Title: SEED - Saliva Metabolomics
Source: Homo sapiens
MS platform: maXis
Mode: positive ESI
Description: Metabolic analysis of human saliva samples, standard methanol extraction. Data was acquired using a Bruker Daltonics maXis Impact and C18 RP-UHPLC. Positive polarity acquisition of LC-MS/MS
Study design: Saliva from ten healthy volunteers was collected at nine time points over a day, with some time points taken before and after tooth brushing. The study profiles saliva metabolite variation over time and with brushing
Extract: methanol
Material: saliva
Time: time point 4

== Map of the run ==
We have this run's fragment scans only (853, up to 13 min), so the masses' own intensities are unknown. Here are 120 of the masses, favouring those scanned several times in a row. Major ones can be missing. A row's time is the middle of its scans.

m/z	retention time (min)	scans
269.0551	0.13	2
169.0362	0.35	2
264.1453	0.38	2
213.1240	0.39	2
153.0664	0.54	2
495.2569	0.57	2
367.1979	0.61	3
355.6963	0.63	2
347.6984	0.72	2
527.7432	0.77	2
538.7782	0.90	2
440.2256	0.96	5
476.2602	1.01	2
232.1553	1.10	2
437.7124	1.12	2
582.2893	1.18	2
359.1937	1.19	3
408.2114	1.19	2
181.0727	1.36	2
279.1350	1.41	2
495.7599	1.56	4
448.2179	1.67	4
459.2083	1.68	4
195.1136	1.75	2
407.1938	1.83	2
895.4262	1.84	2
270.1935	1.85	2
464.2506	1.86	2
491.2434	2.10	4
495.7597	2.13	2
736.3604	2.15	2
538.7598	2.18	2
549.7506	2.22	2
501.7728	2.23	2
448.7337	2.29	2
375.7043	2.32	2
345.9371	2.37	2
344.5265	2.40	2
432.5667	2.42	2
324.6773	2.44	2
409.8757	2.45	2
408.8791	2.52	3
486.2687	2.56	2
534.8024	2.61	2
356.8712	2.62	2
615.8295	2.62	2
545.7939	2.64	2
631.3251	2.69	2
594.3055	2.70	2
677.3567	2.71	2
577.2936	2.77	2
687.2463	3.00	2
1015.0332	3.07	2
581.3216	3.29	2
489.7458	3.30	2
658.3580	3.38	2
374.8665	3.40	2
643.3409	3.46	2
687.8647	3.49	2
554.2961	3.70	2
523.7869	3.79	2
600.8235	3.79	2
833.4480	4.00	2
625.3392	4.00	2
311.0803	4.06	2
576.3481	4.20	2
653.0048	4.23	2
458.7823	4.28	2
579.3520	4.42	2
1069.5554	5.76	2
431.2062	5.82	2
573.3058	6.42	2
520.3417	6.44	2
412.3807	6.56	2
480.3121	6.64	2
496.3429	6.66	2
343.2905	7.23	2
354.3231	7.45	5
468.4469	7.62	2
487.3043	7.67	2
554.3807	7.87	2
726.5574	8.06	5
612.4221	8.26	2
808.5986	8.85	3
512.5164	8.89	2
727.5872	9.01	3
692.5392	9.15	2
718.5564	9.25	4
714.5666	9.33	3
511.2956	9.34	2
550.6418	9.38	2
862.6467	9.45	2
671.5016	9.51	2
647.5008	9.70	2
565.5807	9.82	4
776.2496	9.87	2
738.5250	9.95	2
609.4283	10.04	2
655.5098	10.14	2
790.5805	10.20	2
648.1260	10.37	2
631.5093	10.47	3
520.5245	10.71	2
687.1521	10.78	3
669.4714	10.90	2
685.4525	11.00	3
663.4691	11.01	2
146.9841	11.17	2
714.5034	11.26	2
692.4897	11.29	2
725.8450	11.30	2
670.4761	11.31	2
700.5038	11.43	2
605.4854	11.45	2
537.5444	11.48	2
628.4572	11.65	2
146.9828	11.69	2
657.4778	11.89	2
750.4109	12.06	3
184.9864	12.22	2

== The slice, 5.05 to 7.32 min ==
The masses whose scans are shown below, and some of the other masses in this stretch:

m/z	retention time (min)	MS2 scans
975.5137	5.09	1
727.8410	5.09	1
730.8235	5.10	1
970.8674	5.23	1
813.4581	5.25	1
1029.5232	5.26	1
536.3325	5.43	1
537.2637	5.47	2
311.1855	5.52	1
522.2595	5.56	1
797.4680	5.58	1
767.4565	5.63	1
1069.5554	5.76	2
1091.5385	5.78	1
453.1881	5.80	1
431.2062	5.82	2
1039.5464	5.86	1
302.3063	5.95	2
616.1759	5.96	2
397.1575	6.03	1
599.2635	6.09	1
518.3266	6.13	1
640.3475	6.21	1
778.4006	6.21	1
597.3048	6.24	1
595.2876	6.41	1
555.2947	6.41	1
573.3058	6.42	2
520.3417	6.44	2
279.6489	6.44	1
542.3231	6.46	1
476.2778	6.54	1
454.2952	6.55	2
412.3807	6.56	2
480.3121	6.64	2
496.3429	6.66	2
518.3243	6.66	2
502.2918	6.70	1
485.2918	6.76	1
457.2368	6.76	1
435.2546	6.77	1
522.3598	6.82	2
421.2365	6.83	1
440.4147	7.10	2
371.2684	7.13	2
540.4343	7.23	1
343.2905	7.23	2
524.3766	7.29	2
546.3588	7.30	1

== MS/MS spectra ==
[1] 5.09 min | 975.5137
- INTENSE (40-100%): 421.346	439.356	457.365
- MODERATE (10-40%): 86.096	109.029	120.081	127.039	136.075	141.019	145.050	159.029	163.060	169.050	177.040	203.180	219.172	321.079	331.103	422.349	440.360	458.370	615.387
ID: Low-mass fragments fit 86.096 C5H12N+.

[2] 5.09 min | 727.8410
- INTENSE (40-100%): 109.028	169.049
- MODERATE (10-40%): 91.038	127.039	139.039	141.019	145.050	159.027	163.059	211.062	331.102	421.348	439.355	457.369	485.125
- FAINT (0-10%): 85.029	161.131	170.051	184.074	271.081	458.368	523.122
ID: Low-mass fragments fit 91.038 C3H7O3+, 85.029 C4H5O2+.

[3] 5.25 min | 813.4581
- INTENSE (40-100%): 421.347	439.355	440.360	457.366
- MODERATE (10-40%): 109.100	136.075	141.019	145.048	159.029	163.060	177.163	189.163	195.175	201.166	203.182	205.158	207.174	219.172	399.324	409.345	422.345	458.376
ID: Not annotated.

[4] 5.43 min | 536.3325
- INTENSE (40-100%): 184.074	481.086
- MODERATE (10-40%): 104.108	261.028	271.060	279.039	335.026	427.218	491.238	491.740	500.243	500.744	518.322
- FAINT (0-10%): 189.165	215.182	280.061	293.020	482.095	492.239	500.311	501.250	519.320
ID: Likely the lipid PC 18:1 (C26H50NO8P, [M+H]+). Some main peaks are unassigned, so the spectrum may be mixed.

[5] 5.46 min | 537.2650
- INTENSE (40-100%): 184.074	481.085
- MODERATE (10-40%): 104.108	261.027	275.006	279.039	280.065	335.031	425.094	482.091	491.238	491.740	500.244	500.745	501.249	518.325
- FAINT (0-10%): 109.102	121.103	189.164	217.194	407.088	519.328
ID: Low-mass fragments fit 121.103 C9H13+, 109.102 C8H13+, 104.108 C5H14NO+. Commonly read as 104.108 (choline), though other structures fit.

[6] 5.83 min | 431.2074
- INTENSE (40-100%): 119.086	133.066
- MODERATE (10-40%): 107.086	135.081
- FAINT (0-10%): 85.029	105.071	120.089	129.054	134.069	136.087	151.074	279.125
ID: Best ion formula, uncertain: C24H31O7+. (p = 0.58).
Annotated peaks: m/z 135.081 C9H11O+ | m/z 133.066 C9H9O+ | m/z 129.054 C6H9O3+ | m/z 119.086 C9H11+ | m/z 107.086 C8H11+ | m/z 105.071 C8H9+

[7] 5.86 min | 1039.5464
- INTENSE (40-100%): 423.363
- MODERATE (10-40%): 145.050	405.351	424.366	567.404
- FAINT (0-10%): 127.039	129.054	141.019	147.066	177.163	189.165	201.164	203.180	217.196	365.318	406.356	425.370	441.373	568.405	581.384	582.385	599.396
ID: Likely 3-Rha(1-2)Ara(1-2)GluA-22-DDMP Soyasaponenol B (NMR), CC1=C(O)C(=O)CC(OC2CC(C)(C)CC3C4=CCC5C6(C)CCC(OC7OC(C(=O)O)C(O)C(O)C7OC7OCC(O)C(O)C7OC7OC(C)C(O)C(O)C7O)C(C)(CO)C6CCC5(C)C4(C)CCC23C)O1 or a close isomer (C53H82O20, [M+H]+). (p = 0.80).
Annotated peaks: m/z 599.396 C36H55O7+ | m/z 581.384 C36H53O6+ | m/z 441.373 C30H49O2+ | m/z 423.363 C30H47O+ | m/z 405.351 C30H45+ | m/z 217.196 C16H25+ | m/z 203.180 C15H23+ | m/z 201.164 C15H21+ | m/z 189.165 C14H21+ | m/z 147.066 C6H11O4+ | m/z 145.050 C6H9O4+ | m/z 141.019 C6H5O4+ | m/z 129.054 C6H9O3+ | m/z 127.039 C6H7O3+

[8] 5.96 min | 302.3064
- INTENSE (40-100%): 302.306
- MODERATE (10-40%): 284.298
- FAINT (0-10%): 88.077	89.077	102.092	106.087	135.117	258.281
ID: Composition C18H40NO2+; not identified further. (p = 1.00).
Annotated peaks: m/z 302.306 C18H40NO2+ precursor | m/z 284.298 C18H38NO+ loss of H2O | m/z 258.281 C16H36NO+ loss of C2H4O | m/z 135.117 C10H15+

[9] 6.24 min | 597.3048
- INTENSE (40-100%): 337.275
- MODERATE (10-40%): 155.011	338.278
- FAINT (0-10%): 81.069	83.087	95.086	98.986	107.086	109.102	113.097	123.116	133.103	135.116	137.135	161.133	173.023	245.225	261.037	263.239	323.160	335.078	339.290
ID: A weak lead: LPI 18:2, C27H49O12P, [M+H]+. (p = 0.66).
Annotated peaks: m/z 337.275 C21H37O3+ | m/z 263.239 C18H31O+ | m/z 245.225 C18H29+ | m/z 155.011 C3H8O5P+ | m/z 137.135 C10H17+ | m/z 109.102 C8H13+ | m/z 98.986 H4O4P+ | m/z 95.086 C7H11+ | m/z 81.069 C6H9+

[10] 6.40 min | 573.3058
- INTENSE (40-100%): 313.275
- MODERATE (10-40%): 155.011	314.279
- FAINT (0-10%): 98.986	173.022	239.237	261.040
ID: Likely the lipid LPI 16:0 (C25H49O12P, [M+H]+). (p = 0.90).
Annotated peaks: m/z 313.275 C19H37O3+ | m/z 155.011 C3H8O5P+

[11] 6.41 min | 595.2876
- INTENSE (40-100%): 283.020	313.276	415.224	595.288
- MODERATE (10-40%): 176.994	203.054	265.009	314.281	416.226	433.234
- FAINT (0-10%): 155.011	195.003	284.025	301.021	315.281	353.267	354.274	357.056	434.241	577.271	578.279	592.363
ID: Elutes with scan 10, and the two masses fit one molecule, C25H49O12P, as [M+H]+ there and [M+Na]+ here. Likely the lipid LPI 16:0 (C25H49O12P, [M+Na]+). (p = 0.83).
Annotated peaks: m/z 595.288 C25H49NaO12P+ precursor | m/z 433.234 C19H39NaO7P+ | m/z 415.224 C19H37NaO6P+ | m/z 357.056 C9H19NaO11P+ | m/z 313.276 C19H37O3+ | m/z 195.003 C3H9NaO6P+

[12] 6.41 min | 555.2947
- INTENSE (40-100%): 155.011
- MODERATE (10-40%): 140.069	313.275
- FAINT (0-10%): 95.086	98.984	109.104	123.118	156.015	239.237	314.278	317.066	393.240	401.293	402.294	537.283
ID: Likely the lipid LPI 16:0 (C25H49O12P, [M+H-H2O]+). (p = 0.73).
Annotated peaks: m/z 313.275 C19H37O3+ | m/z 239.237 C16H31O+ | m/z 155.011 C3H8O5P+ | m/z 123.118 C9H15+ | m/z 98.984 H4O4P+

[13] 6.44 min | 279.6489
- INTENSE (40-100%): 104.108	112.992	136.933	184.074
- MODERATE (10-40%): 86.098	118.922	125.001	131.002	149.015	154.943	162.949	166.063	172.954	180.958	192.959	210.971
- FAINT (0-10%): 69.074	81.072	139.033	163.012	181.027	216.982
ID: No annotation.

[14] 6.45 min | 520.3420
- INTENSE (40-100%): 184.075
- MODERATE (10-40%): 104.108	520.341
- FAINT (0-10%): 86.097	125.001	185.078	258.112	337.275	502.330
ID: LPC 18:2, C26H50NO7P, [M+H]+; lysophosphatidylcholine by its class-specific fragments.
Annotated peaks: m/z 520.341 C26H51NO7P+ precursor | m/z 184.075 C5H15NO4P+ | m/z 125.001 C2H6O4P+ | m/z 104.108 C5H14NO+ | m/z 86.097 C5H12N+

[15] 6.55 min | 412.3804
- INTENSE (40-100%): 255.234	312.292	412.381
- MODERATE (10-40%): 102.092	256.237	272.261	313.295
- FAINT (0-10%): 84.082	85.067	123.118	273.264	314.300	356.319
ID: C25H50NO3+; most likely C25H49NO3 as [M+H]+. No structure assigned. (p = 0.89).
Annotated peaks: m/z 412.381 C25H50NO3+ precursor | m/z 312.292 C19H38NO2+ | m/z 272.261 C16H34NO2+ | m/z 255.234 C16H31O2+ | m/z 123.118 C9H15+ | m/z 102.092 C5H12NO+ | m/z 85.067 C5H9O+
Ranked candidates for C25H49NO3 [M+H]+: CCCCCCCCCCCCCC(=O)OCCN1C(C)(C)CC(O)CC1(C)C (in silico) 18% | other 82%

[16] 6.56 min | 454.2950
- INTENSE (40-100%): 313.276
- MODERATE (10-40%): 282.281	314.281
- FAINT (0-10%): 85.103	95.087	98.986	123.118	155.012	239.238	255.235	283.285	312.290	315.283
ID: Lipid: LPE 16:0 (C21H44NO7P, [M+H]+).
Annotated peaks: m/z 313.276 C19H37O3+ | m/z 282.281 C18H36NO+ | m/z 155.012 C3H8O5P+

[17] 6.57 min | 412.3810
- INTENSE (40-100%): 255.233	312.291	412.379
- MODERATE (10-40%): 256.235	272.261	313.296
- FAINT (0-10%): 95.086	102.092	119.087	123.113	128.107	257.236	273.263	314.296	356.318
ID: C25H50NO3+; most likely C25H49NO3 as [M+H]+. No structure assigned. (p = 0.92).
Annotated peaks: m/z 412.379 C25H50NO3+ precursor | m/z 312.291 C19H38NO2+ | m/z 272.261 C16H34NO2+ | m/z 255.233 C16H31O2+ | m/z 102.092 C5H12NO+
Ranked candidates for C25H49NO3 [M+H]+: CCCCCCCCCCCCCC(=O)OCCN1C(C)(C)CC(O)CC1(C)C (in silico) 20% | other 80%

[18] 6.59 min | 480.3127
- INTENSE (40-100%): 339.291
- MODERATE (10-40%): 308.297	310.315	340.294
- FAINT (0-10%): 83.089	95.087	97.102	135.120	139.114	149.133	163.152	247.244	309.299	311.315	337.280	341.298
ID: Fragments are those of a lysophosphatidylethanolamine. Mass fits LPE 18:1, C23H46NO7P, as [M+H]+.
Annotated peaks: m/z 339.291 C21H39O3+ | m/z 310.315 C20H40NO+ | m/z 308.297 C20H38NO+ | m/z 149.133 C11H17+ | m/z 97.102 C7H13+ | m/z 95.087 C7H11+

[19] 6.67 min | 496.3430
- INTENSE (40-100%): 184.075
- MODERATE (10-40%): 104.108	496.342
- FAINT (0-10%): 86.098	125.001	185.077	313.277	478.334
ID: LPC 16:0, C24H50NO7P, [M+H]+; lysophosphatidylcholine by its class-specific fragments.
Annotated peaks: m/z 496.342 C24H51NO7P+ precursor | m/z 478.334 C24H49NO6P+ loss of H2O | m/z 313.277 C19H37O3+ | m/z 125.001 C2H6O4P+ | m/z 104.108 C5H14NO+ | m/z 86.098 C5H12N+

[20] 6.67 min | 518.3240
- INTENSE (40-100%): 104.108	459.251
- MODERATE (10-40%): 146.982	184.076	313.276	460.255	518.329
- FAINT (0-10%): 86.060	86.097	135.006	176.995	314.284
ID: Elutes with scan 19, and the two masses fit one molecule, C24H50NO7P, as [M+H]+ there and [M+Na]+ here. C24H50NO7P, [M+Na]+: LPC 16:0 or an isomer (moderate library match). The spectrum gives chain length, not branching or attachment site.
Annotated peaks: m/z 518.329 C24H50NNaO7P+ precursor | m/z 459.251 C21H41NaO7P+ loss of C3H9N | m/z 313.276 C19H37O3+ | m/z 146.982 C2H5NaO4P+ | m/z 104.108 C5H14NO+ | m/z 86.097 C5H12N+

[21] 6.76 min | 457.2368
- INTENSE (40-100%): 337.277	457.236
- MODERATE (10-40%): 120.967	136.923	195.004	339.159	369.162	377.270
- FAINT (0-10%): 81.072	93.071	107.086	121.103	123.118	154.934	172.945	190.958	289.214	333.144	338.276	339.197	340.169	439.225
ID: Best ion formula, uncertain: C21H39NaO7P+. (p = 0.52).
Annotated peaks: m/z 457.236 C21H39NaO7P+ precursor | m/z 439.225 C21H37NaO6P+ loss of H2O | m/z 377.270 C21H38NaO4+ loss of HPO3 | m/z 333.144 C13H27NaO6P+ | m/z 289.214 C17H30NaO2+ | m/z 195.004 C3H9NaO6P+ | m/z 123.118 C9H15+ | m/z 121.103 C9H13+ | m/z 107.086 C8H11+ | m/z 93.071 C7H9+ | m/z 81.072 C6H9+

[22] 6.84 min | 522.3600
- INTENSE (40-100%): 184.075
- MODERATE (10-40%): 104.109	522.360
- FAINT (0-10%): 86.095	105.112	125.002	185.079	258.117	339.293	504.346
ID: [M+H]+ of LPC 18:1, C26H52NO7P (rule-based lipid annotation). Double-bond position and branching are not determined.
Annotated peaks: m/z 522.360 C26H53NO7P+ precursor | m/z 504.346 C26H51NO6P+ loss of H2O | m/z 339.293 C21H39O3+ | m/z 125.002 C2H6O4P+ | m/z 104.109 C5H14NO+

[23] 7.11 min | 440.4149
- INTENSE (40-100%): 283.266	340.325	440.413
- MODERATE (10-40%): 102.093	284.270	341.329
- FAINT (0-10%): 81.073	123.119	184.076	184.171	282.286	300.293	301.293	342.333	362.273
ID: C27H54NO3+; most likely C27H53NO3 as [M+H]+. No structure assigned. (p = 0.97).
Annotated peaks: m/z 440.413 C27H54NO3+ precursor | m/z 340.325 C21H42NO2+ | m/z 300.293 C18H38NO2+ | m/z 283.266 C18H35O2+ | m/z 123.119 C9H15+ | m/z 102.093 C5H12NO+
Ranked candidates for C27H53NO3 [M+H]+: CCCCCCCCCCCCCCCC(=O)OCCN1C(C)(C)CC(O)CC1(C)C (in silico) 21% | other 79%

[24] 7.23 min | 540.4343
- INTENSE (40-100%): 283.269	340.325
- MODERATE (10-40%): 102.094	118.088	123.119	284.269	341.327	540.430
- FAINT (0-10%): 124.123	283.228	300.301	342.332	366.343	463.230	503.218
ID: C31H58NO6+; most likely C31H57NO6 as [M+H]+. No structure assigned. (p = 0.81).
Annotated peaks: m/z 540.430 C31H58NO6+ precursor | m/z 340.325 C21H42NO2+ | m/z 123.119 C9H15+ | m/z 118.088 C5H12NO2+
Ranked candidates for C31H57NO6 [M+H]+: CCCCCCCCCCCCCCCC(=O)OCCN1C(C)(C)CC(OC(=O)CCC(=O)O)CC1(C)C (in silico) 23% | other 77%

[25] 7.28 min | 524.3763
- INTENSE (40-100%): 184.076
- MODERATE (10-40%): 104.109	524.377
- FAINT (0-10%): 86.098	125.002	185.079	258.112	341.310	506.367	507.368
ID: C26H54NO7P, seen as [M+H]+: LPC 18:0.
Annotated peaks: m/z 524.377 C26H55NO7P+ precursor | m/z 125.002 C2H6O4P+ | m/z 104.109 C5H14NO+ | m/z 86.098 C5H12N+

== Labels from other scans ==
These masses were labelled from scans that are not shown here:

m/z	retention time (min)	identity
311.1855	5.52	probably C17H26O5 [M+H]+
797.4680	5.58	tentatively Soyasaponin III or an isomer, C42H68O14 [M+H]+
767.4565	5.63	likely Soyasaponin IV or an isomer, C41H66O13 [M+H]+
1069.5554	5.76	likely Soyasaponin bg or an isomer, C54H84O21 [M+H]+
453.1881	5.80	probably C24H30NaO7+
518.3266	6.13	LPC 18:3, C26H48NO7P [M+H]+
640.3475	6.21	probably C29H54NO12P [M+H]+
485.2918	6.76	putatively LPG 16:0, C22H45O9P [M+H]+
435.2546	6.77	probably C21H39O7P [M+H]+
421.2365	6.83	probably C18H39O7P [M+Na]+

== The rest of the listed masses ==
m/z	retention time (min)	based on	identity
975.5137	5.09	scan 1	no label
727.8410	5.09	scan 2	no label
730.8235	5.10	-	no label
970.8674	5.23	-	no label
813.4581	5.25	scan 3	no label
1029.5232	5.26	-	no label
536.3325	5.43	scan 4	likely PC 18:1, C26H50NO8P [M+H]+ (the spectrum may be mixed)
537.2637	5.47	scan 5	no label
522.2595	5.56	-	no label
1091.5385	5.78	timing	probably [M+Na]+ of the molecule that gives 1069.5554 (likely Soyasaponin bg or an isomer)
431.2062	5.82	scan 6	tentatively C24H31O7+
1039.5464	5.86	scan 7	likely 3-Rha(1-2)Ara(1-2)GluA-22-DDMP Soyasaponenol B (NMR) or an isomer, C53H82O20 [M+H]+
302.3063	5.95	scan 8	C18H40NO2+
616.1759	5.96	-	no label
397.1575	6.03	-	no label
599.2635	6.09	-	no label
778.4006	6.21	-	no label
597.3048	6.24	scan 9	tentatively LPI 18:2, C27H49O12P [M+H]+
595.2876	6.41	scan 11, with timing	probably [M+Na]+ of the molecule that gives 573.3058 (likely LPI 16:0)
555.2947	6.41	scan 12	likely LPI 16:0, C25H49O12P [M+H-H2O]+
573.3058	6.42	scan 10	likely LPI 16:0, C25H49O12P [M+H]+
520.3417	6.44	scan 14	LPC 18:2, C26H50NO7P [M+H]+
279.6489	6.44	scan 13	no label
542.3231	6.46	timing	probably [M+Na]+ of the molecule that gives 520.3417 (LPC 18:2)
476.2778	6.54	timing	probably [M+Na]+ of the molecule that gives 454.2952 (LPE 16:0)
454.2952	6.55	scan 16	LPE 16:0, C21H44NO7P [M+H]+
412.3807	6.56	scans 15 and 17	probably C25H49NO3 [M+H]+
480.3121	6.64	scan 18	LPE 18:1, C23H46NO7P [M+H]+
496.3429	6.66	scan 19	LPC 16:0, C24H50NO7P [M+H]+
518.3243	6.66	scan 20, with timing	probably [M+Na]+ of the molecule that gives 496.3429 (LPC 16:0)
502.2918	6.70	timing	probably [M+Na]+ of the molecule that gives 480.3121 (LPE 18:1)
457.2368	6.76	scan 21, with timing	probably [M+Na]+ of the molecule that gives 435.2546 (C21H39O7P)
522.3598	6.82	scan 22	LPC 18:1, C26H52NO7P [M+H]+
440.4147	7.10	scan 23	probably C27H53NO3 [M+H]+
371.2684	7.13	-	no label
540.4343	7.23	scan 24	probably C31H57NO6 [M+H]+
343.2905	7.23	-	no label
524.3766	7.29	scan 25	putatively LPC 18:0, C26H54NO7P [M+H]+
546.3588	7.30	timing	probably [M+Na]+ of the molecule that gives 524.3766 (putatively LPC 18:0)

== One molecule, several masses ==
- At 5.76 min, 2 masses probably come from one molecule, likely Soyasaponin bg or an isomer (C54H84O21): 1069.5554 [M+H]+ and 1091.5385 [M+Na]+.
- At 6.42 min, 2 masses probably come from one molecule, likely LPI 16:0 (C25H49O12P): 573.3058 [M+H]+ and 595.2876 [M+Na]+.
- At 6.44 min, 2 masses probably come from one molecule, LPC 18:2 (C26H50NO7P): 520.3417 [M+H]+ and 542.3231 [M+Na]+.
- At 6.55 min, 2 masses probably come from one molecule, LPE 16:0 (C21H44NO7P): 454.2952 [M+H]+ and 476.2778 [M+Na]+.
- At 6.64 min, 2 masses probably come from one molecule, LPE 18:1 (C23H46NO7P): 480.3121 [M+H]+ and 502.2918 [M+Na]+.
- At 6.66 min, 2 masses probably come from one molecule, LPC 16:0 (C24H50NO7P): 496.3429 [M+H]+ and 518.3243 [M+Na]+.
- At 6.77 min, 2 masses probably come from one molecule, C21H39O7P: 435.2546 [M+H]+ and 457.2368 [M+Na]+.
- At 7.29 min, 2 masses probably come from one molecule, putatively LPC 18:0 (C26H54NO7P): 524.3766 [M+H]+ and 546.3588 [M+Na]+.